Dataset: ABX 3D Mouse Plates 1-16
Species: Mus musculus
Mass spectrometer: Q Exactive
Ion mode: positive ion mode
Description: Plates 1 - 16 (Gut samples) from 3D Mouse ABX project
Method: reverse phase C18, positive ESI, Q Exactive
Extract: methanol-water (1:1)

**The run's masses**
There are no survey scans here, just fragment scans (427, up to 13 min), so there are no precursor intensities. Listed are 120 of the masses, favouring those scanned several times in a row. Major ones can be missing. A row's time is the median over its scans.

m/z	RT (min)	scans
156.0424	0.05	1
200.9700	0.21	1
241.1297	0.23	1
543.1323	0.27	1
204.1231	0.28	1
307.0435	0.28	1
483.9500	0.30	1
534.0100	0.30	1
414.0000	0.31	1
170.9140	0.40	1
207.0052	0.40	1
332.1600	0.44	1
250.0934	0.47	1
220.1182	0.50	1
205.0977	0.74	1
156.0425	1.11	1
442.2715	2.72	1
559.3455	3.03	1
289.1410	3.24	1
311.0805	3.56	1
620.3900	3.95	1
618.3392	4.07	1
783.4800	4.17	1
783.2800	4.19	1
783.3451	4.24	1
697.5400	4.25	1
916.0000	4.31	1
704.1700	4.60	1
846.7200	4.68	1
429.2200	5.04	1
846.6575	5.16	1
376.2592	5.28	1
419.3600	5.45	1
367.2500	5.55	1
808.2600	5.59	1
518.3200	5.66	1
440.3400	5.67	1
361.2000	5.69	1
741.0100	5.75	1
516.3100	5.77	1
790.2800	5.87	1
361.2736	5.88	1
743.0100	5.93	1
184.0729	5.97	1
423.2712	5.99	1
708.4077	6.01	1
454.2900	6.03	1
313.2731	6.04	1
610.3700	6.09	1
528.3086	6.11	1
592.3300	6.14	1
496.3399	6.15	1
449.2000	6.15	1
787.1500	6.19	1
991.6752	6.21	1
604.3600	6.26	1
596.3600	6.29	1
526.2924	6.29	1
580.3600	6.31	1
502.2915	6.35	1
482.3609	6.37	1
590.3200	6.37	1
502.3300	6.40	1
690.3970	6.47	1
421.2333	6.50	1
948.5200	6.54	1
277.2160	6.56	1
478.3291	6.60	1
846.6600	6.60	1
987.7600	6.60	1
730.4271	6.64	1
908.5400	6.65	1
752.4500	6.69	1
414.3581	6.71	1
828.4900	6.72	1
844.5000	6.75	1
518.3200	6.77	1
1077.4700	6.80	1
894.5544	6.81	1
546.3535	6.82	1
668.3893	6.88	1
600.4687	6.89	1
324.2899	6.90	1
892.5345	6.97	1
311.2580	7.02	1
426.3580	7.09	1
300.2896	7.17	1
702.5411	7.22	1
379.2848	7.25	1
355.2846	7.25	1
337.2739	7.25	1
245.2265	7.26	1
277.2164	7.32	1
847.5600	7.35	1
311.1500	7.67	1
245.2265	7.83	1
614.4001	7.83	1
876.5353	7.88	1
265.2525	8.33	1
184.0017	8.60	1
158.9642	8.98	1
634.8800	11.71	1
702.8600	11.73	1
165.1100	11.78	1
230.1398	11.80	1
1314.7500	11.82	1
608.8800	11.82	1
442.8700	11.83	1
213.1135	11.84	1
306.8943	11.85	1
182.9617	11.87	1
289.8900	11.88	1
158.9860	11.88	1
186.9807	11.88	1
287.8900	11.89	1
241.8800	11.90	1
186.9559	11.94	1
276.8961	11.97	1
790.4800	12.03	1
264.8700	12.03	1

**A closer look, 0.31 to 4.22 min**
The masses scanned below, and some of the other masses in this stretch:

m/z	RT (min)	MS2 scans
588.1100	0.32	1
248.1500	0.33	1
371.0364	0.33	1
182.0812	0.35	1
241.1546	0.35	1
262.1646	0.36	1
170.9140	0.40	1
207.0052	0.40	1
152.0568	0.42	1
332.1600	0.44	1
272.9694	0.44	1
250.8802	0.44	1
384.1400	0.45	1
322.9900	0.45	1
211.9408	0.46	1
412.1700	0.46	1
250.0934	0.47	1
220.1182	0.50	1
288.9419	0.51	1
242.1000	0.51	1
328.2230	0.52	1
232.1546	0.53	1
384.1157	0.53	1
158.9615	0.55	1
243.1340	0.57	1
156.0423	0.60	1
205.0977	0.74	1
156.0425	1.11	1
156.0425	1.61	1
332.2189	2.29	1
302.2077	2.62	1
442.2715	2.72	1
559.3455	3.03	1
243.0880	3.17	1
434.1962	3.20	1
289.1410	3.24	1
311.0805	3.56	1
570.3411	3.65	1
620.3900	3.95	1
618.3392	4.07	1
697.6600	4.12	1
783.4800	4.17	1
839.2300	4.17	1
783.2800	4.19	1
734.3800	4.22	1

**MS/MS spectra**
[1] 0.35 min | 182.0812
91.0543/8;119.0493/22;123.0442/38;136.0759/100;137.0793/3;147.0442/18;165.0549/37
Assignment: Tyrosine, C9H11NO3, [M+H]+, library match (level 2). SMILES NC(Cc1ccc(O)cc1)C(=O)O Isomers are not excluded.
Peak assignments: 91.0543 = C7H7+ loss of C2H5NO3; 119.0493 = C8H7O+ loss of CH5NO2; 123.0442 = C7H7O2+ loss of C2H5NO; 136.0759 = C8H10NO+ loss of CH2O2; 147.0442 = C9H7O2+ loss of H2O + NH3; 165.0549 = C9H9O3+ loss of NH3

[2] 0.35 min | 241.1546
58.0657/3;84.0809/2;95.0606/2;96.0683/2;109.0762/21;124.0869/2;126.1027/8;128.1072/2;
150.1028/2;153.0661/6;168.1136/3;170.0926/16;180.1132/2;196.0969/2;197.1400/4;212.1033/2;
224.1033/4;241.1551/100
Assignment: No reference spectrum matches. No formula scored well. Fragments with one fitting formula: 170.0926 C7H12N3O2+, 153.0661 C7H9N2O2+, 128.1072 C7H14NO+, 109.0762 C6H9N2+, 95.0606 C5H7N2+, 84.0809 C5H10N+, 58.0657 C3H8N+.

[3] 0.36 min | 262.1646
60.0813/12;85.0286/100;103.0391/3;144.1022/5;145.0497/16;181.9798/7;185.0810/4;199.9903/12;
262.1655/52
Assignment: CAR 5:0;O, C12H23NO5, [M+H]+; acylcarnitine by its class-specific fragments. The places of the oxygens and of any double bond are not determined.
Peak assignments: 60.0813 = C3H10N+; 85.0286 = C4H5O2+; 144.1022 = C7H14NO2+; 145.0497 = C6H9O4+; 262.1655 = C12H24NO5+ precursor

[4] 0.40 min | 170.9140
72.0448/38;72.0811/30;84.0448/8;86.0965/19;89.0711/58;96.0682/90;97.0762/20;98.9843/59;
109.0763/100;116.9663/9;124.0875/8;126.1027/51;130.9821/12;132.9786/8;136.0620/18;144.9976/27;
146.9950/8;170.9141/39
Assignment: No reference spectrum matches. No formula scored well.

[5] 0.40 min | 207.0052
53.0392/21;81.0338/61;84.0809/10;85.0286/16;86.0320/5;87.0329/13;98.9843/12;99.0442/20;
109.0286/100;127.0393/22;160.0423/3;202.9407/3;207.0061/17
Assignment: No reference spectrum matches. No formula scored well. Fragments with one fitting formula: 127.0393 C6H7O3+, 109.0286 C6H5O2+, 99.0442 C5H7O2+, 85.0286 C4H5O2+, 81.0338 C5H5O+, 53.0392 C4H5+.

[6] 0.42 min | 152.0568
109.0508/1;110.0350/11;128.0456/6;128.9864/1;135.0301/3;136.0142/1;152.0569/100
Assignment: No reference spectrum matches. No formula scored well. Fragments with one fitting formula: 135.0301 C5H3N4O+, 110.0350 C4H4N3O+, 109.0508 C4H5N4+.

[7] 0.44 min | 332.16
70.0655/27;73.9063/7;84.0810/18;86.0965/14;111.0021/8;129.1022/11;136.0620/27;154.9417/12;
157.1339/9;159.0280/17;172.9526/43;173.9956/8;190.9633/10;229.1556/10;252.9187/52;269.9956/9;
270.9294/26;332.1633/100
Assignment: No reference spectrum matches. No formula scored well. Fragments with one fitting formula: 157.1339 C8H17N2O+, 136.0620 C5H6N5+, 129.1022 C6H13N2O+, 86.0965 C5H12N+, 84.0810 C5H10N+, 70.0655 C4H8N+. Possible markers: 136.0620 (protonated adenine), 86.0965 (leucine or isoleucine immonium), 84.0810 (lysine or pipecolate immonium).

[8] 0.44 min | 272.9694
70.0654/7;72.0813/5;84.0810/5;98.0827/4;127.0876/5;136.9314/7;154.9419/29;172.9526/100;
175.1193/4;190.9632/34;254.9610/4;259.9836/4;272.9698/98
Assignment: Likely inorganic or metal-containing ion. Confidence 0.80.

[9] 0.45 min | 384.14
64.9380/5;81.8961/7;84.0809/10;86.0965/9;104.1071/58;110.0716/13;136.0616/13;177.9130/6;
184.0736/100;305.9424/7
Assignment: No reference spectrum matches. No formula scored well. Fragments with one fitting formula: 110.0716 C5H8N3+, 104.1071 C5H14NO+, 86.0965 C5H12N+, 84.0809 C5H10N+. Possible markers: 104.1071 (choline).

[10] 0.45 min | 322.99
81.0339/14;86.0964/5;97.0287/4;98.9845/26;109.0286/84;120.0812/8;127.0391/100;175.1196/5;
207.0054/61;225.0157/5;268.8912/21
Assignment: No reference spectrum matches. No formula scored well. Fragments with one fitting formula: 120.0812 C8H10N+, 109.0286 C6H5O2+, 81.0339 C5H5O+.

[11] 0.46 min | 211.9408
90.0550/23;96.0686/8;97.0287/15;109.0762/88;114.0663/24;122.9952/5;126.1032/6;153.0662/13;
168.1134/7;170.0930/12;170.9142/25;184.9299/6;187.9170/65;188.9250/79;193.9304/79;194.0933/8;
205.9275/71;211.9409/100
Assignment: Likely inorganic or metal-containing ion. Confidence 0.80.

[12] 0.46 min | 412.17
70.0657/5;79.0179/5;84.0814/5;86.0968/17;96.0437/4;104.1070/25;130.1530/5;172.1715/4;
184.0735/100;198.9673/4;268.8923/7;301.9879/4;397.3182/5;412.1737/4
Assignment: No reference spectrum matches. No formula scored well. Fragments with one fitting formula: 104.1070 C5H14NO+, 86.0968 C5H12N+, 70.0657 C4H8N+. Possible markers: 104.1070 (choline).

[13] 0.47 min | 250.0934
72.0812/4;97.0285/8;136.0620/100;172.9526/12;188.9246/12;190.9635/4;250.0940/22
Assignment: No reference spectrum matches. No formula scored well. Fragments with one fitting formula: 136.0620 C5H6N5+, 97.0285 C5H5O2+. Possible markers: 136.0620 (protonated adenine).

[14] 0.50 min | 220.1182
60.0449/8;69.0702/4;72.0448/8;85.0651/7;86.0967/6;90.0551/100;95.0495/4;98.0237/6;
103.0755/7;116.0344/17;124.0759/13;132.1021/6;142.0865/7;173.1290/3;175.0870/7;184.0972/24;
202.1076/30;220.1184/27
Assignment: [M+H]+ of pantothenic acid (C9H17NO5); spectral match. CC(C)(CO)C(O)C(=O)NCCC(=O)O. (Organic oxygen compounds / Organooxygen compounds).
Peak assignments: 69.0702 = C5H9+; 72.0448 = C3H6NO+; 85.0651 = C5H9O+; 86.0967 = C5H12N+; 90.0551 = C3H8NO2+; 95.0495 = C6H7O+; 98.0237 = C4H4NO2+; 103.0755 = C5H11O2+ (piece *C(O)C(C)(C)CO); 116.0344 = C4H6NO3+ (piece *C(=O)NCCC(=O)O); 124.0759 = C7H10NO+; 142.0865 = C7H12NO2+ loss of C2H6O3; 184.0972 = C9H14NO3+ loss of 2 H2O; 202.1076 = C9H16NO4+ loss of H2O; 220.1184 = C9H18NO5+ precursor

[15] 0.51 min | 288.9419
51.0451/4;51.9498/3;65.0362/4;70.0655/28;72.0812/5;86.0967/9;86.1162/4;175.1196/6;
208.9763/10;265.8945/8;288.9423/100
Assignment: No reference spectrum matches. No formula scored well. Fragments with one fitting formula: 86.0967 C5H12N+, 72.0812 C4H10N+, 70.0655 C4H8N+. Possible markers: 86.0967 (leucine or isoleucine immonium), 70.0655 (proline immonium).

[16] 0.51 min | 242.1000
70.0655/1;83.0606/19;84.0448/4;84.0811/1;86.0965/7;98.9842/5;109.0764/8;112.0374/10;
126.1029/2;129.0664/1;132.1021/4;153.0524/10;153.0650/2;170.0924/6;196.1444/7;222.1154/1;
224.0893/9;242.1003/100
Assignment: Comes out with scan 14, and the two masses fit one molecule, C9H17NO5, as [M+H]+ there and [M+Na]+ here. Going by this scan only: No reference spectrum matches. No formula scored well. Fragments with one fitting formula: 170.0924 C7H12N3O2+, 132.1021 C6H14NO2+, 126.1029 C6H12N3+, 109.0764 C6H9N2+, 86.0965 C5H12N+, 84.0811 C5H10N+, 84.0448 C4H6NO+, 83.0606 C4H7N2+, 70.0655 C4H8N+. Possible markers: 86.0965 (leucine or isoleucine immonium), 84.0448 (glutamate or glutamine fragment).

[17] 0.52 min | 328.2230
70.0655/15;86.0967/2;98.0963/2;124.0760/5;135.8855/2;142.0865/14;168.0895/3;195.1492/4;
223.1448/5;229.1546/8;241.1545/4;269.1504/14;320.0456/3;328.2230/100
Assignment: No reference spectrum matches. No formula scored well. Fragments with one fitting formula: 142.0865 C7H12NO2+, 124.0760 C7H10NO+, 98.0963 C6H12N+, 86.0967 C5H12N+, 70.0655 C4H8N+. Possible markers: 86.0967 (leucine or isoleucine immonium), 70.0655 (proline immonium).

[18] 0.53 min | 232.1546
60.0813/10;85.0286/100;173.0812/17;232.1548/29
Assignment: Fragments are those of a acylcarnitine. Mass fits CAR 4:0, C11H21NO4, as [M+H]+.
Peak assignments: 60.0813 = C3H10N+; 85.0286 = C4H5O2+; 173.0812 = C8H13O4+ loss of C3H9N; 232.1548 = C11H22NO4+ precursor

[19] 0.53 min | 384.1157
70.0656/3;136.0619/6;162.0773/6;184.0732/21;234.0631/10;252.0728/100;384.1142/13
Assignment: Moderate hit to S-N6-succinyladenosine, n1(C2OC(CO)C(O)C2O)cnc2c(NC(CC(=O)O)C(=O)O)ncnc21; C14H17N5O8 as [M+H]+. The formula is firmer than the structure.
Peak assignments: 136.0619 = C5H6N5+; 234.0631 = C9H8N5O3+; 252.0728 = C9H10N5O4+; 384.1142 = C14H18N5O8+ precursor

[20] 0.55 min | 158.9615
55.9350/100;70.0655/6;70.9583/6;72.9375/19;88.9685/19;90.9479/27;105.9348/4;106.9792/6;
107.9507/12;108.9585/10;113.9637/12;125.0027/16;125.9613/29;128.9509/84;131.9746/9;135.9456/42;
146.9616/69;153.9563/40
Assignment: Likely salt cluster ion. Confidence 0.80.

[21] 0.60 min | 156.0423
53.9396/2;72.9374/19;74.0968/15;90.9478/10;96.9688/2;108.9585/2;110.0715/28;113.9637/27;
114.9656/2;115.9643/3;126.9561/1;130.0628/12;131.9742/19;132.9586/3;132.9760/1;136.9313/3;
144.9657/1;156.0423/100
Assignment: Likely inorganic or metal-containing ion. This scan alone may not settle the call. Confidence 0.78.

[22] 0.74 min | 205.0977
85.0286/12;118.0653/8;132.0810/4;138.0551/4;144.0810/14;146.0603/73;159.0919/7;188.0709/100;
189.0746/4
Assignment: Tryptophan, C11H12N2O2, [M+H]+, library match (level 2). SMILES NC(Cc1c[nH]c2ccccc12)C(=O)O The isomer O=C(O)CNCc1c[nH]c2ccccc12 fits about as well.
Peak assignments: 118.0653 = C8H8N+ loss of C3H5NO2; 132.0810 = C9H10N+ loss of C2H3NO2; 144.0810 = C10H10N+ loss of CH3NO2; 146.0603 = C9H8NO+ loss of C2H5NO; 159.0919 = C10H11N2+ loss of CH2O2; 188.0709 = C11H10NO2+ loss of NH3

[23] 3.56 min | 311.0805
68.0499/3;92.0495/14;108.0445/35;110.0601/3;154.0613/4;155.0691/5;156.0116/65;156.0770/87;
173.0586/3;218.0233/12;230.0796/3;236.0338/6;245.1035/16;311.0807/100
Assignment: Neutral formula C12H14N4O4S ([M+H]+); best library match Sulfadimethoxine, SMILES c1c(NS(=O)(=O)c2ccc(N)cc2)nc(OC)nc1OC. Alternative with the same formula: Sulfadoxine (COc1ncnc(NS(=O)(=O)c2ccc(N)cc2)c1OC). Class: Benzenoids / Benzene and substituted derivatives.
Peak assignments: 92.0495 = C6H6N+; 108.0445 = C6H6NO+; 110.0601 = C6H8NO+; 154.0613 = C6H8N3O2+; 156.0116 = C6H6NO2S+; 156.0770 = C6H10N3O2+; 218.0233 = C6H8N3O4S+ loss of C6H7N; 245.1035 = C12H13N4O2+ loss of H2O2S; 311.0807 = C12H15N4O4S+ precursor

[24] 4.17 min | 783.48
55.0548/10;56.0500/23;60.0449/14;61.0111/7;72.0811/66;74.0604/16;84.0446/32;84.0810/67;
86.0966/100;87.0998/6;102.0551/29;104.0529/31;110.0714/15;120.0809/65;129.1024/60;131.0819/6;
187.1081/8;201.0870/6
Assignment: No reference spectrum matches. No formula scored well. Fragments with one fitting formula: 131.0819 C5H11N2O2+, 129.1024 C6H13N2O+, 120.0809 C8H10N+, 110.0714 C5H8N3+, 102.0551 C4H8NO2+, 86.0966 C5H12N+, 84.0810 C5H10N+, 84.0446 C4H6NO+, 74.0604 C3H8NO+, 72.0811 C4H10N+, 60.0449 C2H6NO+, 56.0500 C3H6N+, 55.0548 C4H7+. Possible markers: 120.0809 (phenylalanine immonium), 86.0966 (leucine or isoleucine immonium), 84.0810 (lysine or pipecolate immonium).

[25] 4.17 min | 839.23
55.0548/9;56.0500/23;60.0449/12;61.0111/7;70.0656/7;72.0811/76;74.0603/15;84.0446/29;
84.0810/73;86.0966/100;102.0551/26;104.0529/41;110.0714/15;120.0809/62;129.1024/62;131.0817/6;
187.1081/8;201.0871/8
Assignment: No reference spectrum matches. No formula scored well. Fragments with one fitting formula: 131.0817 C5H11N2O2+, 129.1024 C6H13N2O+, 120.0809 C8H10N+, 110.0714 C5H8N3+, 102.0551 C4H8NO2+, 86.0966 C5H12N+, 84.0810 C5H10N+, 84.0446 C4H6NO+, 74.0603 C3H8NO+, 72.0811 C4H10N+, 70.0656 C4H8N+, 60.0449 C2H6NO+, 56.0500 C3H6N+, 55.0548 C4H7+. Possible markers: 120.0809 (phenylalanine immonium), 110.0714 (histidine immonium), 86.0966 (leucine or isoleucine immonium).

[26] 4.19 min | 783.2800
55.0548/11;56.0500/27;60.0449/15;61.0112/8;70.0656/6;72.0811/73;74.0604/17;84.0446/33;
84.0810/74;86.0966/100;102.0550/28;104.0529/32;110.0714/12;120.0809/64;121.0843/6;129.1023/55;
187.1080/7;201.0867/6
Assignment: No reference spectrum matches. No formula scored well. Fragments with one fitting formula: 129.1023 C6H13N2O+, 120.0809 C8H10N+, 110.0714 C5H8N3+, 102.0550 C4H8NO2+, 86.0966 C5H12N+, 84.0810 C5H10N+, 84.0446 C4H6NO+, 74.0604 C3H8NO+, 72.0811 C4H10N+, 70.0656 C4H8N+, 60.0449 C2H6NO+, 56.0500 C3H6N+, 55.0548 C4H7+. Possible markers: 120.0809 (phenylalanine immonium), 86.0966 (leucine or isoleucine immonium), 84.0810 (lysine or pipecolate immonium).

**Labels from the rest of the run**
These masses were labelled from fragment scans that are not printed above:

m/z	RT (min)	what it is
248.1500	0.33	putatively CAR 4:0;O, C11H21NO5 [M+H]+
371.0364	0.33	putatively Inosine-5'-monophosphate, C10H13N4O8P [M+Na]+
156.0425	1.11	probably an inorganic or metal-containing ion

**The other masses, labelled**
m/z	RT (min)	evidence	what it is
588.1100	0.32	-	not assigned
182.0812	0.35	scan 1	putatively Tyrosine, C9H11NO3 [M+H]+
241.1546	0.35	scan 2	not assigned
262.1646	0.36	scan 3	CAR 5:0;O, C12H23NO5 [M+H]+
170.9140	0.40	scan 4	not assigned
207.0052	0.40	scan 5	not assigned
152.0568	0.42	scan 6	not assigned
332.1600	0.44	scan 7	not assigned
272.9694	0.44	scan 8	probably an inorganic or metal-containing ion
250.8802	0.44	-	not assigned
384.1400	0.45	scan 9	not assigned
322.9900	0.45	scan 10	not assigned
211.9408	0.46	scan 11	probably an inorganic or metal-containing ion
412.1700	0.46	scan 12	not assigned
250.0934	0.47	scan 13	not assigned
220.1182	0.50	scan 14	putatively pantothenic acid, C9H17NO5 [M+H]+
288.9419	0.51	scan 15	not assigned
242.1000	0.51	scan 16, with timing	probably [M+Na]+ of the molecule that gives 220.1182 (putatively pantothenic acid)
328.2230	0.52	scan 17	not assigned
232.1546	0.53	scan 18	CAR 4:0, C11H21NO4 [M+H]+
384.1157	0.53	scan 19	tentatively S-N6-succinyladenosine or an isomer, C14H17N5O8 [M+H]+
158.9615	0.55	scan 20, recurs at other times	probably a salt cluster ion (perhaps background, or a peak's tail)
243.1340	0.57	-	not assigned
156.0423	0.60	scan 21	probably an inorganic or metal-containing ion
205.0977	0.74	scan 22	putatively Tryptophan or an isomer, C11H12N2O2 [M+H]+
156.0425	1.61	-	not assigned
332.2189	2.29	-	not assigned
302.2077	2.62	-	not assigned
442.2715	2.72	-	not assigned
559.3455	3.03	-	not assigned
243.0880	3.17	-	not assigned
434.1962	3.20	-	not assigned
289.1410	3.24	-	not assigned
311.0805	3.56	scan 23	putatively Sulfadimethoxine or an isomer, C12H14N4O4S [M+H]+, often an added standard
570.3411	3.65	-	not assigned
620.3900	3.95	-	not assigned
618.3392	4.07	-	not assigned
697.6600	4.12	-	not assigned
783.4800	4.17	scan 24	not assigned
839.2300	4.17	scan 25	not assigned
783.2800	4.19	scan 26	not assigned
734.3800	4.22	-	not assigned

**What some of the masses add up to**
- At 0.50 min, 2 masses probably come from one molecule, putatively pantothenic acid (C9H17NO5): 220.1182 [M+H]+ and 242.1000 [M+Na]+.